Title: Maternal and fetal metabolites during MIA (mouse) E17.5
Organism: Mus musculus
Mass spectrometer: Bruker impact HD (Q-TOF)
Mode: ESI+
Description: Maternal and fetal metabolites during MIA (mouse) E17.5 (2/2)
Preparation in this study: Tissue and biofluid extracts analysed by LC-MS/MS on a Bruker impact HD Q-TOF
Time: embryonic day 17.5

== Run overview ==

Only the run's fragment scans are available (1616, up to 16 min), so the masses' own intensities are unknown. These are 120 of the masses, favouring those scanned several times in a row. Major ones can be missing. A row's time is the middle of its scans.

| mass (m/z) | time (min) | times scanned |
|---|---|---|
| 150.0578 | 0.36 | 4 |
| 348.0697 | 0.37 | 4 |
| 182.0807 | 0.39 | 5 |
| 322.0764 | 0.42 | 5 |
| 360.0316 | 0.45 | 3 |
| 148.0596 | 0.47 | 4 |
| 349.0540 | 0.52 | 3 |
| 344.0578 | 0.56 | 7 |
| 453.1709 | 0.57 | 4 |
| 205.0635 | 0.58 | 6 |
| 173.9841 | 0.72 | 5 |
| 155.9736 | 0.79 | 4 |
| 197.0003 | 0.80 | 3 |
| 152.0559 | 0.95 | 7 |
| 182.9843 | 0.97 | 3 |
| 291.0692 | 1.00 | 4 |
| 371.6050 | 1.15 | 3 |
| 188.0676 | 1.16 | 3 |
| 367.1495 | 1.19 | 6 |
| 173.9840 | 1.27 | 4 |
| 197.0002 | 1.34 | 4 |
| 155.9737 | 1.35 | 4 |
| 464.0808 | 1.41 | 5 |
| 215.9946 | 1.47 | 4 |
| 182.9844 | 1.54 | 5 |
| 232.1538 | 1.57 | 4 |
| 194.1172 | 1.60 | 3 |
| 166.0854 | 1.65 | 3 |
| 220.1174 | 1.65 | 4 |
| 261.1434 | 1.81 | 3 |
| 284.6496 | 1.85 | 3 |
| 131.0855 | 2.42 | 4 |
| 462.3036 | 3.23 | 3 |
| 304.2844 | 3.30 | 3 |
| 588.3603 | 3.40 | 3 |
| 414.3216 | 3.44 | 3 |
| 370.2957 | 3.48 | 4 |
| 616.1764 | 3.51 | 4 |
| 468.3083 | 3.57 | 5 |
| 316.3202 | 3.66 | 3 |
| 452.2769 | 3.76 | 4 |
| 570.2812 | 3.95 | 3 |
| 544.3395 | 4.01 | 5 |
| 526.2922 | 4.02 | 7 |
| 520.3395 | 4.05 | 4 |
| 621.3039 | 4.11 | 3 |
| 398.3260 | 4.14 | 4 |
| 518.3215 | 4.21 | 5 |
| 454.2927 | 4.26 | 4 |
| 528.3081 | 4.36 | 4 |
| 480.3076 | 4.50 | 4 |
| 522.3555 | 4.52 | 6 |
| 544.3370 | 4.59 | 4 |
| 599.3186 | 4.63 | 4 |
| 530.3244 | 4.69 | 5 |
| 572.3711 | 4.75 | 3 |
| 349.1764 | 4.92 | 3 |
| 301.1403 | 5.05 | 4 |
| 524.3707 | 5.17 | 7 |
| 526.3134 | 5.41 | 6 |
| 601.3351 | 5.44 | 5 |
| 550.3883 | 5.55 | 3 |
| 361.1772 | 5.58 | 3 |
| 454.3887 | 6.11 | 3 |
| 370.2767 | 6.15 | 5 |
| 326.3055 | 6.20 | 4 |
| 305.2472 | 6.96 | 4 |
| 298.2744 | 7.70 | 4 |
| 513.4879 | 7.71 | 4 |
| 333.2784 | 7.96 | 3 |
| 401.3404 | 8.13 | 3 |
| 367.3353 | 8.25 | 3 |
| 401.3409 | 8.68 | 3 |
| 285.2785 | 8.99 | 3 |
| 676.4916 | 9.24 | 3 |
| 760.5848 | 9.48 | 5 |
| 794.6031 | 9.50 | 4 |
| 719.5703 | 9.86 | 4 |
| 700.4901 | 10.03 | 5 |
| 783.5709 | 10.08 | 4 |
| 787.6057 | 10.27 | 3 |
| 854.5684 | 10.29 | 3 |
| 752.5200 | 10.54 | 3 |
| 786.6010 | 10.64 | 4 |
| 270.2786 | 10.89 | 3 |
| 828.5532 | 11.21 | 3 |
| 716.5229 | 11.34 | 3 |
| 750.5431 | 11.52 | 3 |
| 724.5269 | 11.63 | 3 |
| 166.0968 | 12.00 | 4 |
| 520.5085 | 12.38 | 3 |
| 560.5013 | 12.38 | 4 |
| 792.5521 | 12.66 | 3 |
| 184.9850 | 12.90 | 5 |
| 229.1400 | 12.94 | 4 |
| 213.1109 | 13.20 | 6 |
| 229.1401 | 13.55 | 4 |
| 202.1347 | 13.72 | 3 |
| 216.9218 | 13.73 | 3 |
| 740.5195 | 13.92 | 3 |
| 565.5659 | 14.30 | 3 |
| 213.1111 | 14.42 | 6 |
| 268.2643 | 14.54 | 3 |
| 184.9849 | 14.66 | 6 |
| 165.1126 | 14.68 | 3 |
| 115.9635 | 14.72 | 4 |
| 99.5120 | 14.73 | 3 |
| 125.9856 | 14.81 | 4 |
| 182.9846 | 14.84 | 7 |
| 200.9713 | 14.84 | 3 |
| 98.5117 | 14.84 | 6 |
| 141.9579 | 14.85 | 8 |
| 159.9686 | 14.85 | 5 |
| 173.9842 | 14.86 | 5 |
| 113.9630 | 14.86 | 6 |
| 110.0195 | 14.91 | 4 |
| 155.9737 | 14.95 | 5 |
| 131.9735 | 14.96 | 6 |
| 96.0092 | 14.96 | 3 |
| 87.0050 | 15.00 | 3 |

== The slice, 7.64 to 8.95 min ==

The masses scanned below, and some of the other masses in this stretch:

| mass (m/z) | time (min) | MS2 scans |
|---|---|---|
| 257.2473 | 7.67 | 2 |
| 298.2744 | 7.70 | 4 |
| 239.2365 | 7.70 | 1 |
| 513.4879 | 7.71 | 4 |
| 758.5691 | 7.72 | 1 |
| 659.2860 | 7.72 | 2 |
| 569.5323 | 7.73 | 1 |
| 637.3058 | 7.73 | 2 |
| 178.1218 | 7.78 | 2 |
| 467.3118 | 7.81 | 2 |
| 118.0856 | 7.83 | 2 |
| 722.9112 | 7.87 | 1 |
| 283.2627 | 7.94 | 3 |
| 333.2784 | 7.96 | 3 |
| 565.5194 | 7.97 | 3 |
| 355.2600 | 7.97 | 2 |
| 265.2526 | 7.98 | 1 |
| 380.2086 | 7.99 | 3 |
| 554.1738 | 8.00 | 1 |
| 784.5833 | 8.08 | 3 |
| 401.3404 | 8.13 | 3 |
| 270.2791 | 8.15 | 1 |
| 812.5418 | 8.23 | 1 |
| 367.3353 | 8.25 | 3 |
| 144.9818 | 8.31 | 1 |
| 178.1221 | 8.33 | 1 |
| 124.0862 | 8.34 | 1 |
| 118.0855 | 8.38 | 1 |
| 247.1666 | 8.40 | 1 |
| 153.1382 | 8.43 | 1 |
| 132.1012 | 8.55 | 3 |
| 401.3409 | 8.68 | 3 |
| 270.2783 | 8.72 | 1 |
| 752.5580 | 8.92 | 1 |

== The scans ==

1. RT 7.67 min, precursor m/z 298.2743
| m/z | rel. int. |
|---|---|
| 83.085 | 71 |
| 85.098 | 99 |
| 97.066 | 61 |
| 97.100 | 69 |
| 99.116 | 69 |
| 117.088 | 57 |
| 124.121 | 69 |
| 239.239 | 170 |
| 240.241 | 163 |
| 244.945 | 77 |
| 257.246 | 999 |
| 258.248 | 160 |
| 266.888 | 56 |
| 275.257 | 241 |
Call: Ion formula probably C18H36NO2+. Another ion of the same compound would help confirm this. (p = 0.75).
Fragment ions: m/z 257.246 C16H33O2+ (C2H3N lost); m/z 99.116 C7H15+ (C11H21NO2 lost); m/z 97.100 C7H13+; m/z 83.085 C6H11+

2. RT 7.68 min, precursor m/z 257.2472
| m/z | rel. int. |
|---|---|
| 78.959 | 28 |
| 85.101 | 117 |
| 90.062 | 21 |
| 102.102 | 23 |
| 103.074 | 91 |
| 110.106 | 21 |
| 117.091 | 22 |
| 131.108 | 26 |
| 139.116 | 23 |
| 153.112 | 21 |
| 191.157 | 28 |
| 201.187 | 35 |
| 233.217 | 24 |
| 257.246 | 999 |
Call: Composition C16H33O2+; not identified further. Possibly formed in the source.

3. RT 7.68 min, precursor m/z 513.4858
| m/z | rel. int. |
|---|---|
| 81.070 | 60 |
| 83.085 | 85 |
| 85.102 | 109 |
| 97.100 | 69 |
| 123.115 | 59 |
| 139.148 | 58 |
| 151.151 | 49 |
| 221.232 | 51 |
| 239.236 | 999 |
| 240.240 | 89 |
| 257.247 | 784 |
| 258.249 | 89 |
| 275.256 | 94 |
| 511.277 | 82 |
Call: Composition C32H65O4+; not identified further. A better scan would help confirm this. (p = 0.95).
Fragment ions: m/z 275.256 C16H35O3+; m/z 257.247 C16H33O2+; m/z 239.236 C16H31O+; m/z 139.148 C10H19+; m/z 83.085 C6H11+; m/z 81.070 C6H9+

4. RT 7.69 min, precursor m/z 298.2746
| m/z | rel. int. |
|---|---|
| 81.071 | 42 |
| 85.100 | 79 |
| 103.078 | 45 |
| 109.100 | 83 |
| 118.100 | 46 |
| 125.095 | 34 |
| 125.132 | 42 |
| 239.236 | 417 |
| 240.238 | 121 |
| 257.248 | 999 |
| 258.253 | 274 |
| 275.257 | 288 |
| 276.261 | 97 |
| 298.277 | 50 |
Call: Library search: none. Ranked ion formulas (unconfirmed): C18H36NO2+, score 0.34.

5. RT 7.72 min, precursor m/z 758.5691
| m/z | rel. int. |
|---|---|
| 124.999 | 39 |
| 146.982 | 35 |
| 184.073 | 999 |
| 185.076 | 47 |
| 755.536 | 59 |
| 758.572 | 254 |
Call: A weak lead: PC 34:2, C42H80NO8P, [M+H]+. (p = 0.53).
Fragment ions: m/z 758.572 C42H81NO8P+ precursor; m/z 184.073 C5H15NO4P+

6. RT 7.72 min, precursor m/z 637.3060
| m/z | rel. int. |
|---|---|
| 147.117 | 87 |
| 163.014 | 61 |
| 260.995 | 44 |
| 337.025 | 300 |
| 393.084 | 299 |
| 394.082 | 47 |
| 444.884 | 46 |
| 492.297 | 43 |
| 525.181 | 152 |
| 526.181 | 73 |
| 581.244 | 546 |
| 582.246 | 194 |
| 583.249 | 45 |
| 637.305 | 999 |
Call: Ion formula probably C33H51O8P2+. (p = 0.58).
Fragment ions: m/z 637.305 C33H51O8P2+ precursor; m/z 393.084 C15H23O8P2+; m/z 337.025 C18H10O5P+; m/z 147.117 C11H15+
Ranked candidates for C33H50O8P2 [M+H]+: CC(C)(C)c1ccc(OP2(=O)OCC3(CO2)COP(=O)(Oc2ccc(C(C)(C)C)cc2C(C)(C)C)OC3)c(C(C)(C)C)c1, p=0.27; other, p=0.73

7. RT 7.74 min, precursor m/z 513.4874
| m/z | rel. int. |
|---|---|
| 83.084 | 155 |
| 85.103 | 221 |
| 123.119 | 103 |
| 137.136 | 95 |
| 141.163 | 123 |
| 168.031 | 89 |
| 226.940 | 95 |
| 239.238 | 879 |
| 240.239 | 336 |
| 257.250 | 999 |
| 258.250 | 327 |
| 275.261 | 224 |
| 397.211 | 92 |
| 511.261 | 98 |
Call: Ion formula probably C32H65O4+.

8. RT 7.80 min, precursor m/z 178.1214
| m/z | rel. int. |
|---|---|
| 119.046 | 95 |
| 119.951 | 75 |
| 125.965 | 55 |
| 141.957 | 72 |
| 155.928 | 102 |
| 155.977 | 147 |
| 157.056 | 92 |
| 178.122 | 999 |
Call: Composition C11H16NO+; not identified further. A better scan would help confirm this.

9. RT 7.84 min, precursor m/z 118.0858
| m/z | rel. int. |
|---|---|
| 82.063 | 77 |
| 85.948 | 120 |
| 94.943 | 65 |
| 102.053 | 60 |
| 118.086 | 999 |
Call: Ion formula probably C5H12NO2+. A better scan would help confirm this.

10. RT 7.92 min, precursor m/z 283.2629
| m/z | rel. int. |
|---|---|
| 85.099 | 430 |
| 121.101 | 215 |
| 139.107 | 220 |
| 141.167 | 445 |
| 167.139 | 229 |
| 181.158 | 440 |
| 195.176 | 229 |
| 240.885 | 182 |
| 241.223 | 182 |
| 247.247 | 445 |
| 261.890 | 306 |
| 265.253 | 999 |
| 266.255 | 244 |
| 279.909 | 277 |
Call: Composition C18H35O2+; not identified further. Much of the strong signal is not assigned to this ion.

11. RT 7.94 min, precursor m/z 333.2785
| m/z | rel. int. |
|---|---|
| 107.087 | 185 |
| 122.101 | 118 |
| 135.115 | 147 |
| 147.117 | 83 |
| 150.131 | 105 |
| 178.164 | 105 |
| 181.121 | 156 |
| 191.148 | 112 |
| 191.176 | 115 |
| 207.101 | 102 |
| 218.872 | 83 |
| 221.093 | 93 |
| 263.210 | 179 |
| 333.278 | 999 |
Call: Ion formula probably C22H37O2+.

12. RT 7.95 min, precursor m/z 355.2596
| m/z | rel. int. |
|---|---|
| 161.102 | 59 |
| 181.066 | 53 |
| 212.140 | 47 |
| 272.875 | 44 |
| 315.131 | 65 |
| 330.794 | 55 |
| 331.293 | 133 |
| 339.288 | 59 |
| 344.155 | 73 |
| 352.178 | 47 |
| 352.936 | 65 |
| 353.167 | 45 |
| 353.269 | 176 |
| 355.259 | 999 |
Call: Ion formula probably C22H36NaO2+. Another ion of the same compound would help confirm this.

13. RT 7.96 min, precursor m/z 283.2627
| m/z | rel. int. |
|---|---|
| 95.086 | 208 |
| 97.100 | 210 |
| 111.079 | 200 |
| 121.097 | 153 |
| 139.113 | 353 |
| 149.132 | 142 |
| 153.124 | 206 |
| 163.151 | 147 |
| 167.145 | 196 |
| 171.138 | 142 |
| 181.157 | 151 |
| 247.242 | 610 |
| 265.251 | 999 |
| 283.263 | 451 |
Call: Composition C18H35O2+; not identified further. A better scan would help confirm this. (p = 0.98).
Fragment ions: m/z 283.263 C18H35O2+ precursor; m/z 265.251 C18H33O+ (H2O lost); m/z 247.242 C18H31+ (2 H2O lost); m/z 171.138 C10H19O2+ (C8H16 lost); m/z 149.132 C11H17+; m/z 111.079 C7H11O+ (C11H24O lost); m/z 97.100 C7H13+ (C11H22O2 lost); m/z 95.086 C7H11+ (C11H24O2 lost)

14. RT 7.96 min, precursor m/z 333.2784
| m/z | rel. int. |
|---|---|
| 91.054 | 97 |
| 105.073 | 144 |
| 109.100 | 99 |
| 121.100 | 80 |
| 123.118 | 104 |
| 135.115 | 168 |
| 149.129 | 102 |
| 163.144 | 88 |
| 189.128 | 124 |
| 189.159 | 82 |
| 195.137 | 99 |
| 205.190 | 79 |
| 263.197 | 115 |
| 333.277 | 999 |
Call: Composition C22H37O2+; not identified further.

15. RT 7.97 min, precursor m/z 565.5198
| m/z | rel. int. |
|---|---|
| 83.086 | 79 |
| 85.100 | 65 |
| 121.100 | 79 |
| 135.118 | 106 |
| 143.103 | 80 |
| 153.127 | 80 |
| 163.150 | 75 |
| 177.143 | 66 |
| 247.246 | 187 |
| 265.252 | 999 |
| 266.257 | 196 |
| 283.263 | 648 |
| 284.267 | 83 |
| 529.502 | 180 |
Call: Composition C36H69O4+; not identified further. A better scan would help confirm this. (p = 0.94).
Fragment ions: m/z 283.263 C18H35O2+; m/z 265.252 C18H33O+; m/z 153.127 C10H17O+; m/z 121.100 C9H13+; m/z 85.100 C6H13+; m/z 83.086 C6H11+

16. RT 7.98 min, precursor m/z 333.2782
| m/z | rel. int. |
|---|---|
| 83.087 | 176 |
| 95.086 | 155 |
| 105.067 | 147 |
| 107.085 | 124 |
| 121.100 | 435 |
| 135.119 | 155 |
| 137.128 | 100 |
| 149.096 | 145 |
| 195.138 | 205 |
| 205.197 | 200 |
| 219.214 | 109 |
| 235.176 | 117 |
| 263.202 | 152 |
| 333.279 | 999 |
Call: Composition C22H37O2+; not identified further.

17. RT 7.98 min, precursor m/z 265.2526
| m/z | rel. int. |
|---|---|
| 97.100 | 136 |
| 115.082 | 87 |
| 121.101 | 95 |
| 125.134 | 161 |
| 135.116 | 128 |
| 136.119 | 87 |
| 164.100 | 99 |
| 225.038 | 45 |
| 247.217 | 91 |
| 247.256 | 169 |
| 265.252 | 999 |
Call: Ion formula probably C18H33O+.

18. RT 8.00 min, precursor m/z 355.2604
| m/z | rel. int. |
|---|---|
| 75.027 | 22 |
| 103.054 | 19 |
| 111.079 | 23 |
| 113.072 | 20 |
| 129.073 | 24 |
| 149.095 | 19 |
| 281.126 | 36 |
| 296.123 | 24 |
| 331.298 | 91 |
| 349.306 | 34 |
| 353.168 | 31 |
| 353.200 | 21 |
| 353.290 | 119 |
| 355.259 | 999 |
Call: Composition C22H36NaO2+; not identified further. Another ion of the same compound would help confirm this.

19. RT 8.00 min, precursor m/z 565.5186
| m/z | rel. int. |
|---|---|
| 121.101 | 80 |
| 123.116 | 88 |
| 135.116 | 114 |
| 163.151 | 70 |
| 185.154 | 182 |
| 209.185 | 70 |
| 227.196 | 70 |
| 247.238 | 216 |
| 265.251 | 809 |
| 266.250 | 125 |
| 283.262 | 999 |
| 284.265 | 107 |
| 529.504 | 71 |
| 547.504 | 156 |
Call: Composition C36H69O4+; not identified further. A better scan would help confirm this. (p = 0.98).
Fragment ions: m/z 547.504 C36H67O3+ (H2O lost); m/z 283.262 C18H35O2+; m/z 265.251 C18H33O+; m/z 135.116 C10H15+; m/z 123.116 C9H15+; m/z 121.101 C9H13+

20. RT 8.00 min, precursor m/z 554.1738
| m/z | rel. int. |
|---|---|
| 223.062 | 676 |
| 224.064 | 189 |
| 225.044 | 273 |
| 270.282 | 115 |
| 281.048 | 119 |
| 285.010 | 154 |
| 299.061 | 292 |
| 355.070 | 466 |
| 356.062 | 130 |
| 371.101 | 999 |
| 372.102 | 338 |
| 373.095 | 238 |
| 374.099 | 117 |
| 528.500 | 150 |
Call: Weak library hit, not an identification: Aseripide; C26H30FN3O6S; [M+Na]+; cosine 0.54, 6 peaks. No confident formula.

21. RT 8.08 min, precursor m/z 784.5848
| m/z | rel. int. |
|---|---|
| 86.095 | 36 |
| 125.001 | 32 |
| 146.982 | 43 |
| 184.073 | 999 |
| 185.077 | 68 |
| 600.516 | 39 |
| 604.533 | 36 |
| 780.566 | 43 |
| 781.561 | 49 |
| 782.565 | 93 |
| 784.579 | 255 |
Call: Likely the lipid PC 36:3 (C44H82NO8P, [M+H]+). (p = 0.74).
Fragment ions: m/z 784.579 C44H83NO8P+ precursor; m/z 184.073 C5H15NO4P+

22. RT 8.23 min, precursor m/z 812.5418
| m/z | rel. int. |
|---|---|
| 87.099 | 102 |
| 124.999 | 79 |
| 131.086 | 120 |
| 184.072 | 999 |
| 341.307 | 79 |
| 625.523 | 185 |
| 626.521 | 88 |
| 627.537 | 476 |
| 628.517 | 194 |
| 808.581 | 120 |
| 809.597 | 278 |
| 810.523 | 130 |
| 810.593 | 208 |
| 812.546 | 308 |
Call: Likely the lipid PS 38:4 (C44H78NO10P, [M+H]+). (p = 0.74).
Fragment ions: m/z 812.546 C44H79NO10P+ precursor; m/z 184.072 C5H15NO4P+; m/z 124.999 C2H6O4P+

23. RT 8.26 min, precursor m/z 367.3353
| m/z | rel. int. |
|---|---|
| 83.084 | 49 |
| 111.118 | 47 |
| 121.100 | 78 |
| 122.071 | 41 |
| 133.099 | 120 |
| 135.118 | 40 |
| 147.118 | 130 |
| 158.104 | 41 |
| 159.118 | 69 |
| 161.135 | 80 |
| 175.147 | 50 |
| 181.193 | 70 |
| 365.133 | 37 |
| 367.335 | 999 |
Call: Ion formula probably C27H43+.

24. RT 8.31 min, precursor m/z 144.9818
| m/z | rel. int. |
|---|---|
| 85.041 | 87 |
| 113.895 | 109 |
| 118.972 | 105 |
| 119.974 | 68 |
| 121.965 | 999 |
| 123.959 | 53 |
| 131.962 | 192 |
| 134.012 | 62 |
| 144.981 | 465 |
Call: Likely inorganic or metal-containing ion. (p = 0.80)

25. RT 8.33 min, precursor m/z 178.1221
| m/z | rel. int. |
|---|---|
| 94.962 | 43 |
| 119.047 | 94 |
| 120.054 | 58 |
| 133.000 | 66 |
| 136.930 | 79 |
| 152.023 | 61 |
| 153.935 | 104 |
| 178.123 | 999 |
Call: Ion formula probably C11H16NO+. A better scan would help confirm this.

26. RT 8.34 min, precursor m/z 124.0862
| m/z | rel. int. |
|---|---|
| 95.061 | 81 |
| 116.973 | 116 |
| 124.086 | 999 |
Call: Ion formula probably C6H10N3+. A better scan would help confirm this.

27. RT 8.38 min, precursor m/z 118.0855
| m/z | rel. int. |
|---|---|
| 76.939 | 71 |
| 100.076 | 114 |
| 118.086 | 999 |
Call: Composition C5H12NO2+; not identified further. A better scan would help confirm this. (p = 0.92).
Fragment ions: m/z 118.086 C5H12NO2+ precursor; m/z 100.076 C5H10NO+ (H2O lost)

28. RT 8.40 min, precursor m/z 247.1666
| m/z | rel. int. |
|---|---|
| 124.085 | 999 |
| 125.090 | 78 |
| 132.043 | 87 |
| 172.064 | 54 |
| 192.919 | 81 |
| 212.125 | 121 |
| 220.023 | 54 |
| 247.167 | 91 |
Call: Ion formula probably C12H19N6+. A better scan would help confirm this. Much of the strong signal is not assigned to this ion.

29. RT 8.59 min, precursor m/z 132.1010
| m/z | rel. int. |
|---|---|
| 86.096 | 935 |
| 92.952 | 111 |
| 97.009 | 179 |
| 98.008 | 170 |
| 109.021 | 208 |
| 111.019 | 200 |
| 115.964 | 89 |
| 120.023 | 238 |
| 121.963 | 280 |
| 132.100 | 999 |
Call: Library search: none. No confident formula. Mass differences fit CH2O2 to 86.096. Fragments with one fitting formula: 86.096 C5H12N+. Often a marker: 86.096 (leucine or isoleucine immonium); isomers are possible.

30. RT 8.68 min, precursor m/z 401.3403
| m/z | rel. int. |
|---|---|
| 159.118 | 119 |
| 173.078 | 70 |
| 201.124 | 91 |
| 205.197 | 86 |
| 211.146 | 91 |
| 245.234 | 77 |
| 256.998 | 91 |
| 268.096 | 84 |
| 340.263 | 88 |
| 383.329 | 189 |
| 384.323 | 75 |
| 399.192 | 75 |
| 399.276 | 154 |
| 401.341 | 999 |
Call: Composition C27H45O2+; not identified further.

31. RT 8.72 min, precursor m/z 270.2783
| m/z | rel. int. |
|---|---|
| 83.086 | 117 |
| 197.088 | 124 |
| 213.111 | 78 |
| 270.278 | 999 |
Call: Ion formula probably C17H36NO+.

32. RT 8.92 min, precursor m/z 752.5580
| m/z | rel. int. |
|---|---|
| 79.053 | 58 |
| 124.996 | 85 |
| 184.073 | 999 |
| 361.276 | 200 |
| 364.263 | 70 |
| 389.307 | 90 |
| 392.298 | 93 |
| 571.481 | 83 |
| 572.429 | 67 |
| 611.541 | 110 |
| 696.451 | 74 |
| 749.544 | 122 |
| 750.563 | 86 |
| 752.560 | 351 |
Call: Ion formula probably C43H79NO7P+. (p = 0.80).
Fragment ions: m/z 752.560 C43H79NO7P+ precursor; m/z 571.481 C34H68O4P+ (C9H11NO3 lost); m/z 364.263 C25H34NO+; m/z 361.276 C26H35N+•; m/z 184.073 C5H15NO4P+

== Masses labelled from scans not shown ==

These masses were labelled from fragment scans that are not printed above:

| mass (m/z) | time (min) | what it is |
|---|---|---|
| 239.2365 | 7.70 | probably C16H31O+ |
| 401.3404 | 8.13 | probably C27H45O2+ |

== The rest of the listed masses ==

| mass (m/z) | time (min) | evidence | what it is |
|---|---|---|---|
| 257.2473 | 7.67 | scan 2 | probably C16H33O2+ |
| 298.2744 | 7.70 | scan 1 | tentatively C18H36NO2+ |
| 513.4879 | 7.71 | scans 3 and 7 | probably C32H65O4+ |
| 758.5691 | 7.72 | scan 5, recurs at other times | tentatively PC 34:2, C42H80NO8P [M+H]+ (perhaps background, or a peak's tail) |
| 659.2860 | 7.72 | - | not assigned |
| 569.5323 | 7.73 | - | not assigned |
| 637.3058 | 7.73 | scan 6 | tentatively C33H51O8P2+ |
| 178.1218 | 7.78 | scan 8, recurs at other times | probably C11H16NO+ (perhaps background, or a peak's tail) |
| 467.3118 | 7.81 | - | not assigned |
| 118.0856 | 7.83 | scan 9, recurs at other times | tentatively C5H12NO2+ (perhaps background, or a peak's tail) |
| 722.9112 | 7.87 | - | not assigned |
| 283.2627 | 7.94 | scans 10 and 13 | probably C18H35O2+ (the spectrum may be mixed) |
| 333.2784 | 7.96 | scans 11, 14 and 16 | tentatively C22H37O2+ |
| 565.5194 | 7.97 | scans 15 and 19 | probably C36H69O4+ |
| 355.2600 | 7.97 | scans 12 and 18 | tentatively C22H36NaO2+ |
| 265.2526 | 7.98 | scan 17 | tentatively C18H33O+ |
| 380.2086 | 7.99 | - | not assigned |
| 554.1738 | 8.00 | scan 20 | not assigned |
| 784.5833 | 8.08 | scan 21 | likely PC 36:3, C44H82NO8P [M+H]+ |
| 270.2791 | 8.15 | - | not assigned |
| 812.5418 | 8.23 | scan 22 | likely PS 38:4, C44H78NO10P [M+H]+ |
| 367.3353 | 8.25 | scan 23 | tentatively C27H43+ |
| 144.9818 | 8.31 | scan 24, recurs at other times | probably an inorganic or metal-containing ion (perhaps background, or a peak's tail) |
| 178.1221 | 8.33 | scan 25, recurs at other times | tentatively C11H16NO+ (perhaps background, or a peak's tail) |
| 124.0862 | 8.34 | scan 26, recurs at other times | tentatively C6H10N3+ (perhaps background, or a peak's tail) |
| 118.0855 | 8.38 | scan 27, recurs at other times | probably C5H12NO2+ (perhaps background, or a peak's tail) |
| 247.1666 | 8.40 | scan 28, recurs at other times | tentatively C12H19N6+ (the spectrum may be mixed) (perhaps background, or a peak's tail) |
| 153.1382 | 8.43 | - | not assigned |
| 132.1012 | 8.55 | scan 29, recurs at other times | not assigned (perhaps background, or a peak's tail) |
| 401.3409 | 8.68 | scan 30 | probably C27H45O2+ |
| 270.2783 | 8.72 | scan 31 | tentatively C17H36NO+ |
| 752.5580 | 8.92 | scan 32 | tentatively C43H79NO7P+ |